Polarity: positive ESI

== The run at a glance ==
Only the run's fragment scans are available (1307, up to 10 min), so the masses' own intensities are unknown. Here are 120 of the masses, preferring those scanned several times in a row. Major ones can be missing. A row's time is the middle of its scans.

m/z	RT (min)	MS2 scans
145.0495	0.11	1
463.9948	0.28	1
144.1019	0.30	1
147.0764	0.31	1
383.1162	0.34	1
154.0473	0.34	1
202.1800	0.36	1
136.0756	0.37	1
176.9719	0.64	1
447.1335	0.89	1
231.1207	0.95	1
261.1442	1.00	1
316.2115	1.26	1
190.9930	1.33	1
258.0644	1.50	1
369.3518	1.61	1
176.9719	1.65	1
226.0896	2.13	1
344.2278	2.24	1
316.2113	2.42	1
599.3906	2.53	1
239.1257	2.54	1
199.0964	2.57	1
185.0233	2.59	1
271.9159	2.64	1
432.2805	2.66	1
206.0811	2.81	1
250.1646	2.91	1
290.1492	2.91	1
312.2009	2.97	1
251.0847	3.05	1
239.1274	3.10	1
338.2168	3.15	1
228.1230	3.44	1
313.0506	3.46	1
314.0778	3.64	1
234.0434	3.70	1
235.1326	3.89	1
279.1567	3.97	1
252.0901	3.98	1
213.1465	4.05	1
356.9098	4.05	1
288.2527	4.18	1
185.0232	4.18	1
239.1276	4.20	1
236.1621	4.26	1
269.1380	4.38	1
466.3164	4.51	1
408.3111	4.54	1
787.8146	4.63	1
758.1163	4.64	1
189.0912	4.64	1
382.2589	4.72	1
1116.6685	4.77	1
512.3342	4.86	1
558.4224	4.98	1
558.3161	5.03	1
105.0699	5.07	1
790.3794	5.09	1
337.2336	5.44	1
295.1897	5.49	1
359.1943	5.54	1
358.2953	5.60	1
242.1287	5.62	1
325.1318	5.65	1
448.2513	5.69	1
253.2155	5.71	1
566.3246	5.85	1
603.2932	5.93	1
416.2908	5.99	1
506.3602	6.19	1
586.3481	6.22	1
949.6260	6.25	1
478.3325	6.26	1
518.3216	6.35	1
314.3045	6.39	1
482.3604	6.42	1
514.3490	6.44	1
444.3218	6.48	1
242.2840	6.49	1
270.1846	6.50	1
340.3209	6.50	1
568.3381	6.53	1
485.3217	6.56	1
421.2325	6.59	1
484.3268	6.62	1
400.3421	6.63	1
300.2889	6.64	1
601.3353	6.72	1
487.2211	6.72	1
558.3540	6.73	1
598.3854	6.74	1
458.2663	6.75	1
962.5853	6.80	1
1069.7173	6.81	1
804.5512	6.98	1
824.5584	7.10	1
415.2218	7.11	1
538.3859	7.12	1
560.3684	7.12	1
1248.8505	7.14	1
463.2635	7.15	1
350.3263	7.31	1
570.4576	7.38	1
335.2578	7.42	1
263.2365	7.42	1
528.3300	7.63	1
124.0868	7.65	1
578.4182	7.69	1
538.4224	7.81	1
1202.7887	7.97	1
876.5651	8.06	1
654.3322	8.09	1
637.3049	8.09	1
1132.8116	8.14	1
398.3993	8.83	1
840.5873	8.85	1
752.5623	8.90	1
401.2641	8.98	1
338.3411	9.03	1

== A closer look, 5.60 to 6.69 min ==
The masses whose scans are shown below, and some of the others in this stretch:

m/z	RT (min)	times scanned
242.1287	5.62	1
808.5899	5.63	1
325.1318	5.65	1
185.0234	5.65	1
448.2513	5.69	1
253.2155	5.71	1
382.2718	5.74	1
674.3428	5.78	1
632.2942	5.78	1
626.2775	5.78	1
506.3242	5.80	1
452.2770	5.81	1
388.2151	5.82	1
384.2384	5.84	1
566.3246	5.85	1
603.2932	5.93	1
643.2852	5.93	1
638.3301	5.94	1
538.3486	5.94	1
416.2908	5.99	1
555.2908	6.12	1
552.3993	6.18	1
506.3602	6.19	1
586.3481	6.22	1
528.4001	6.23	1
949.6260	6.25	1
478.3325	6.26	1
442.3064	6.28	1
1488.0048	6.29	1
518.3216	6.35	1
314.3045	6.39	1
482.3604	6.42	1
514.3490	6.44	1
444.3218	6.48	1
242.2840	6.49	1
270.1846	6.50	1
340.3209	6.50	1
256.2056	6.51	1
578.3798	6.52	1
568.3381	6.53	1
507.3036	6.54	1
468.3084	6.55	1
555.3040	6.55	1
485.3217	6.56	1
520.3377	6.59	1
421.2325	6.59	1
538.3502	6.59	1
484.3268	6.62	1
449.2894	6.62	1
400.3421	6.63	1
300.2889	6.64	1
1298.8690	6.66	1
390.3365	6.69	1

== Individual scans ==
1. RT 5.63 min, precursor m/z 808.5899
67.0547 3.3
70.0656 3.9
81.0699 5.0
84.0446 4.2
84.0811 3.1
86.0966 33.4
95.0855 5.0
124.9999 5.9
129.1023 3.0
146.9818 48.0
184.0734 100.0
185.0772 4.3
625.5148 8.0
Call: Low-mass fragments fit 86.0966 C5H12N+, 81.0699 C6H9+.

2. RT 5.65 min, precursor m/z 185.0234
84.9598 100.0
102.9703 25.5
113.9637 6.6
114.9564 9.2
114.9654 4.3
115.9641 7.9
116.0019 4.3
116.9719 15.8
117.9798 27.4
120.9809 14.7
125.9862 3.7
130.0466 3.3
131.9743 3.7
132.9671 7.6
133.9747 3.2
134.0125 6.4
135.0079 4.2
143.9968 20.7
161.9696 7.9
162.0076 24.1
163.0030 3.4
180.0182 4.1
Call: Reads as inorganic or metal-containing ion.

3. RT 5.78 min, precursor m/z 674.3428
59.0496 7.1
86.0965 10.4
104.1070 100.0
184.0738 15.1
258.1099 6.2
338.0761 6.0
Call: Low-mass fragments fit 104.1070 C5H14NO+, 86.0965 C5H12N+, 59.0496 C3H7O+. Candidate ion formulas, none certain: C34H54NNaO9P+, score 0.18.

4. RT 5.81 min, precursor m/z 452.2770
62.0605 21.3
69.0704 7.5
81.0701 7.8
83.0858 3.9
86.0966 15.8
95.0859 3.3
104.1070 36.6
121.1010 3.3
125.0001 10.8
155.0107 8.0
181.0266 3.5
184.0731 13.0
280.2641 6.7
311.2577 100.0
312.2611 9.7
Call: Composition C21H43NO7P+; not identified further. Class: Glycerophospholipids.
Peaks: m/z 311.2577 C19H35O3+ | m/z 280.2641 C18H34NO+ | m/z 184.0731 C5H15NO4P+ | m/z 155.0107 C3H8O5P+ | m/z 125.0001 C2H6O4P+ | m/z 104.1070 C5H14NO+ | m/z 86.0966 C5H12N+ | m/z 81.0701 C6H9+ | m/z 69.0704 C5H9+ | m/z 62.0605 C2H8NO+

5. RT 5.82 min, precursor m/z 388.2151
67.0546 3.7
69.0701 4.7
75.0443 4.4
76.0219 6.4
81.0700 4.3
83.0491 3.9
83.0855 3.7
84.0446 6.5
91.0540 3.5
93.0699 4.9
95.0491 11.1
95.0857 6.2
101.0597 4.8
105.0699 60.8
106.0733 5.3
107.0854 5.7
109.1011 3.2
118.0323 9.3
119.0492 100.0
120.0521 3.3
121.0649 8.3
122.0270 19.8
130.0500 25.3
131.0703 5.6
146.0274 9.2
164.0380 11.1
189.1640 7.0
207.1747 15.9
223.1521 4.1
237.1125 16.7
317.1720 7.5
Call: Formula C19H33NO5S ([M+H]+), rings plus double bonds: 4. No structure assigned.
Peaks: m/z 237.1125 C13H17O4+ | m/z 223.1521 C14H23S+ | m/z 207.1747 C14H23O+ | m/z 189.1640 C14H21+ | m/z 164.0380 C5H10NO3S+ | m/z 146.0274 C5H8NO2S+ | m/z 131.0703 C6H11O3+ | m/z 130.0500 C5H8NO3+ | m/z 122.0270 C3H8NO2S+ | m/z 121.0649 C8H9O+ | m/z 119.0492 C8H7O+ | m/z 118.0323 C4H8NOS+ | m/z 107.0854 C8H11+ | m/z 105.0699 C8H9+ | m/z 101.0597 C5H9O2+ | m/z 95.0857 C7H11+ | m/z 95.0491 C6H7O+ | m/z 93.0699 C7H9+ | m/z 84.0446 C4H6NO+ | m/z 81.0700 C6H9+ | m/z 76.0219 C2H6NS+ | m/z 75.0443 C3H7O2+ | m/z 69.0701 C5H9+

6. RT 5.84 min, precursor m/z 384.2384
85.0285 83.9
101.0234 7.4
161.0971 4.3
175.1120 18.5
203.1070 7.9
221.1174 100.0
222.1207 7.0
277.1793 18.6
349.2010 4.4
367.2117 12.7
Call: Ion formula probably C20H34NO6+.
Peaks: m/z 367.2117 C20H31O6+ | m/z 349.2010 C20H29O5+ | m/z 277.1793 C17H25O3+ | m/z 221.1174 C13H17O3+ | m/z 203.1070 C13H15O2+ | m/z 175.1120 C12H15O+ | m/z 161.0971 C11H13O+ | m/z 101.0234 C4H5O3+ | m/z 85.0285 C4H5O2+

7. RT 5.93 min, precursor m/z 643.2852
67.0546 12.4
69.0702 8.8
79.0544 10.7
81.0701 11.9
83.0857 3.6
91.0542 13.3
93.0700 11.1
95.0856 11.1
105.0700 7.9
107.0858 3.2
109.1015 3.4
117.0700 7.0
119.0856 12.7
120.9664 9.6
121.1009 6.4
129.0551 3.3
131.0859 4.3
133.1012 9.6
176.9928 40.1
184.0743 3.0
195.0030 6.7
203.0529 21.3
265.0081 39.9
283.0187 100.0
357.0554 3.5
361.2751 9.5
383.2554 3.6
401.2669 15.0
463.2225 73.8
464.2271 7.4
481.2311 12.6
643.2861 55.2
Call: Tentatively the lipid LPI 20:4 (C29H49O12P, [M+Na]+).
Peaks: m/z 643.2861 C29H49NaO12P+ precursor | m/z 481.2311 C23H39NaO7P+ | m/z 463.2225 C23H37NaO6P+ | m/z 361.2751 C23H37O3+ | m/z 283.0187 C6H13NaO9P+ | m/z 265.0081 C6H11NaO8P+ | m/z 203.0529 C6H12NaO6+ | m/z 195.0030 C3H9NaO6P+ | m/z 176.9928 C3H7NaO5P+ | m/z 133.1012 C10H13+ | m/z 131.0859 C10H11+ | m/z 121.1009 C9H13+ | m/z 119.0856 C9H11+ | m/z 117.0700 C9H9+ | m/z 105.0700 C8H9+ | m/z 95.0856 C7H11+ | m/z 93.0700 C7H9+ | m/z 91.0542 C7H7+ | m/z 81.0701 C6H9+ | m/z 79.0544 C6H7+ | m/z 69.0702 C5H9+ | m/z 67.0546 C5H7+

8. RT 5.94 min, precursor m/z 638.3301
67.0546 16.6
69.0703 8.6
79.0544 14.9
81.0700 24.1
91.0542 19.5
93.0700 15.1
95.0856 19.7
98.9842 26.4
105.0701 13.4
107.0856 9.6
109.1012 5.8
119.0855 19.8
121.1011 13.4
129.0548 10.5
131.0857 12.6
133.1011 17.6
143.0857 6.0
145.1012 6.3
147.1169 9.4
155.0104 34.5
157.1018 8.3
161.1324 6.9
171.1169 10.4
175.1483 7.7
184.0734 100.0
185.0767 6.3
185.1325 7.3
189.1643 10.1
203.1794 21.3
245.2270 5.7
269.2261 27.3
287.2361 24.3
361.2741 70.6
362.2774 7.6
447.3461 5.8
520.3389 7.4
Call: Appears at about the same time as scan 7, and together they fit one molecule, C29H49O12P, as [M+Na]+ there and [M+NH4]+ here. So this ion is probably C29H53NO12P+.
Peaks: m/z 520.3389 C26H51NO7P+ | m/z 447.3461 C28H47O4+ | m/z 361.2741 C23H37O3+ | m/z 287.2361 C20H31O+ | m/z 269.2261 C20H29+ | m/z 245.2270 C18H29+ | m/z 203.1794 C15H23+ | m/z 189.1643 C14H21+ | m/z 185.1325 C14H17+ | m/z 184.0734 C5H15NO4P+ | m/z 175.1483 C13H19+ | m/z 171.1169 C13H15+ | m/z 161.1324 C12H17+ | m/z 157.1018 C12H13+ | m/z 155.0104 C3H8O5P+ | m/z 147.1169 C11H15+ | m/z 145.1012 C11H13+ | m/z 143.0857 C11H11+ | m/z 133.1011 C10H13+ | m/z 131.0857 C10H11+ | m/z 129.0548 C6H9O3+ | m/z 121.1011 C9H13+ | m/z 119.0855 C9H11+ | m/z 109.1012 C8H13+ | m/z 107.0856 C8H11+ | m/z 105.0701 C8H9+ | m/z 98.9842 H4O4P+ | m/z 95.0856 C7H11+ | m/z 93.0700 C7H9+ | m/z 91.0542 C7H7+ | m/z 81.0700 C6H9+ | m/z 79.0544 C6H7+ | m/z 69.0703 C5H9+ | m/z 67.0546 C5H7+

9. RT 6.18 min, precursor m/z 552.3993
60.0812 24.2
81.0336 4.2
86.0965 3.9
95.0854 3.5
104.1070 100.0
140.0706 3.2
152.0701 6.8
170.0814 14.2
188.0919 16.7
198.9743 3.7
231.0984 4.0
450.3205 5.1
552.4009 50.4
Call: Ion formula probably C28H59NO7P+. The call may need more than this one scan.
Peaks: m/z 552.4009 C28H59NO7P+ precursor | m/z 188.0919 C8H14NO4+ | m/z 170.0814 C8H12NO3+ | m/z 152.0701 C8H10NO2+ | m/z 104.1070 C5H14NO+ | m/z 81.0336 C5H5O+ | m/z 60.0812 C3H10N+

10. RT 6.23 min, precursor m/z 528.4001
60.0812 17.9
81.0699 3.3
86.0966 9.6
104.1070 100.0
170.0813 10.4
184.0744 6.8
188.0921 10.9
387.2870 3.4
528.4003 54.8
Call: Low-mass fragments fit 170.0813 C8H12NO3+, 104.1070 C5H14NO+, 86.0966 C5H12N+, 60.0812 C3H10N+.

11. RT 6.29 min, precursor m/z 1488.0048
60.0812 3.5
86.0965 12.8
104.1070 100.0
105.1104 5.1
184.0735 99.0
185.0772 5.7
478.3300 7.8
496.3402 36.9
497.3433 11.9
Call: Low-mass fragments fit 104.1070 C5H14NO+, 86.0965 C5H12N+.

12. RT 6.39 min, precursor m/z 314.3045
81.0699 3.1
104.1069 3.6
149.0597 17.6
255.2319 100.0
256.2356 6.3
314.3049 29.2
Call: [M]+ of C19H40NO2; a weak lead is trimethyl(2-tetradecanoyloxyethyl)azanium, CCCCCCCCCCCCCC(=O)OCC[N+](C)(C)C or something close to it. Class: Organonitrogen compounds.
Peaks: m/z 314.3049 C19H40NO2+ precursor | m/z 255.2319 C16H31O2+

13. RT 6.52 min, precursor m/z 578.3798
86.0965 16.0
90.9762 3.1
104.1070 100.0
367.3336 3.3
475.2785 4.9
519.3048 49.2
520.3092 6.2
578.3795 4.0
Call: Ion C27H58NNaO8P+, likely [M+Na]+ of C27H58NO8P; structure open. Class: Glycerophospholipids.
Peaks: m/z 578.3795 C27H58NNaO8P+ precursor | m/z 519.3048 C24H49NaO8P+ | m/z 475.2785 C22H45NaO7P+ | m/z 104.1070 C5H14NO+ | m/z 86.0965 C5H12N+

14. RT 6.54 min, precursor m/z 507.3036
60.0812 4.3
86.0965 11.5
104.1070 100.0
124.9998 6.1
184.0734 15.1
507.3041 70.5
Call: Low-mass fragments fit 104.1070 C5H14NO+, 86.0965 C5H12N+.

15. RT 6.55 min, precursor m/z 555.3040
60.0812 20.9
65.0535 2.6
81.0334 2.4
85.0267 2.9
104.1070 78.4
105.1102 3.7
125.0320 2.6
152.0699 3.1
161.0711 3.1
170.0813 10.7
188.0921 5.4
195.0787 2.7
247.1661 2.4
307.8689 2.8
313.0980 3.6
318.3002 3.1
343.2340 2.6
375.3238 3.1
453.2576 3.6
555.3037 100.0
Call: Low-mass fragments fit 170.0813 C8H12NO3+, 104.1070 C5H14NO+, 60.0812 C3H10N+.

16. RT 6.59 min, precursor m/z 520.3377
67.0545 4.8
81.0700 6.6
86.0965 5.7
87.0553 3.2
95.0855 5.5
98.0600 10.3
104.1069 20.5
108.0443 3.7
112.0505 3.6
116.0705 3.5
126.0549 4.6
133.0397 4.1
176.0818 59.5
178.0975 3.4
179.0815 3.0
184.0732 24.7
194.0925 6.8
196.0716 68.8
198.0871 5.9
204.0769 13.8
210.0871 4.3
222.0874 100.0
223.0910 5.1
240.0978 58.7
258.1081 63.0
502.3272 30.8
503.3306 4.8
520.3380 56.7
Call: Ion formula probably C26H51NO7P+. This ion alone may not settle the call.

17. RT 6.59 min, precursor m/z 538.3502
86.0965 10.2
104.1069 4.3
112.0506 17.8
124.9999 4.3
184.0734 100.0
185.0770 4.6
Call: Ion C26H53NO8P+, likely [M+H]+ of C26H52NO8P; structure open. Class: Glycerophospholipids.
Peaks: m/z 184.0734 C5H15NO4P+ | m/z 124.9999 C2H6O4P+ | m/z 104.1069 C5H14NO+ | m/z 86.0965 C5H12N+

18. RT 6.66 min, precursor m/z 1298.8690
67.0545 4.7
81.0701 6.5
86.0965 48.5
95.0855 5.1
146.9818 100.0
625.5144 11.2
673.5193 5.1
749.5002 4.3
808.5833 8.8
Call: Low-mass fragments fit 95.0855 C7H11+, 86.0965 C5H12N+, 81.0701 C6H9+.

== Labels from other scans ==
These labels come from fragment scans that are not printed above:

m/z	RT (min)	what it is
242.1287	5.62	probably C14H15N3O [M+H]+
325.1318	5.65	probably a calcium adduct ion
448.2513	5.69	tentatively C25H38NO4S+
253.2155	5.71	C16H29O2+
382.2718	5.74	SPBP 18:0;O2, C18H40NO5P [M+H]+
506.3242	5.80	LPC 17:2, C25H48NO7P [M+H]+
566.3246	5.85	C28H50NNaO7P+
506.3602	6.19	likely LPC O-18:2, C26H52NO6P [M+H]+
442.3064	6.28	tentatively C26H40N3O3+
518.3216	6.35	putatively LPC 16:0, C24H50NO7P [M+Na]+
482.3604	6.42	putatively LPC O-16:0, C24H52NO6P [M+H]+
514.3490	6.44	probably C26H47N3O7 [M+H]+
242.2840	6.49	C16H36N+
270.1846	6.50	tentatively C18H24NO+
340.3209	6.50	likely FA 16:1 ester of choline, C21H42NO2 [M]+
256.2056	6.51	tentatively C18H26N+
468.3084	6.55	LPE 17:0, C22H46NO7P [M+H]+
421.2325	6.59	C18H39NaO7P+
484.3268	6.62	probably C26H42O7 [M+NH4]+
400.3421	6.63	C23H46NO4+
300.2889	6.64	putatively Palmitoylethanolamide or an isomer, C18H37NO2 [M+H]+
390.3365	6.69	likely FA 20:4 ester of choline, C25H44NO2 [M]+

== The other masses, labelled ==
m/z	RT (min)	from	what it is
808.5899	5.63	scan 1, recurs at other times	unlabelled (perhaps background, or a peak's tail)
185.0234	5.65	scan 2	probably an inorganic or metal-containing ion
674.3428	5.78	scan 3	unlabelled
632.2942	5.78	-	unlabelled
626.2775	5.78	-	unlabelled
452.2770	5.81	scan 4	C21H43NO7P+
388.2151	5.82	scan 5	probably C19H33NO5S [M+H]+
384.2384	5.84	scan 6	tentatively C20H34NO6+
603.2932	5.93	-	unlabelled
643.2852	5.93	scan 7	tentatively LPI 20:4, C29H49O12P [M+Na]+
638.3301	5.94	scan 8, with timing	probably [M+NH4]+ of the molecule that gives 643.2852 (tentatively LPI 20:4)
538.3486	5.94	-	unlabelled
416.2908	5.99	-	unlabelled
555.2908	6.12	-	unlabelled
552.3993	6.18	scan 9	tentatively C28H59NO7P+
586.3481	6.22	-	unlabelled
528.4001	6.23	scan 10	unlabelled
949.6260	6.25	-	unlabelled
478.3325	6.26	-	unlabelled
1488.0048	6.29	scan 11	unlabelled
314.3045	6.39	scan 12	tentatively trimethyl(2-tetradecanoyloxyethyl)azanium or an isomer, C19H40NO2 [M]+
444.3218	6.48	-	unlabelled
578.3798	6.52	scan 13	probably C27H58NO8P [M+Na]+
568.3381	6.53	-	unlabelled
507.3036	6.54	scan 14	unlabelled
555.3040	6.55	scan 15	unlabelled
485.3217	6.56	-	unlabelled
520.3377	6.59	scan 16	tentatively C26H51NO7P+
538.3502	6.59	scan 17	probably C26H52NO8P [M+H]+
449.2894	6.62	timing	probably [M+H-H2O]+ of the molecule that gives 484.3268 (C26H42O7)
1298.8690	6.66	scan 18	unlabelled

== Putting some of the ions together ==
- At 5.93 min, 2 masses probably come from one molecule, tentatively LPI 20:4 (C29H49O12P): 643.2852 [M+Na]+ and 638.3301 [M+NH4]+.
- At 6.62 min, 2 masses probably come from one molecule, C26H42O7: 484.3268 [M+NH4]+ and 449.2894 [M+H-H2O]+.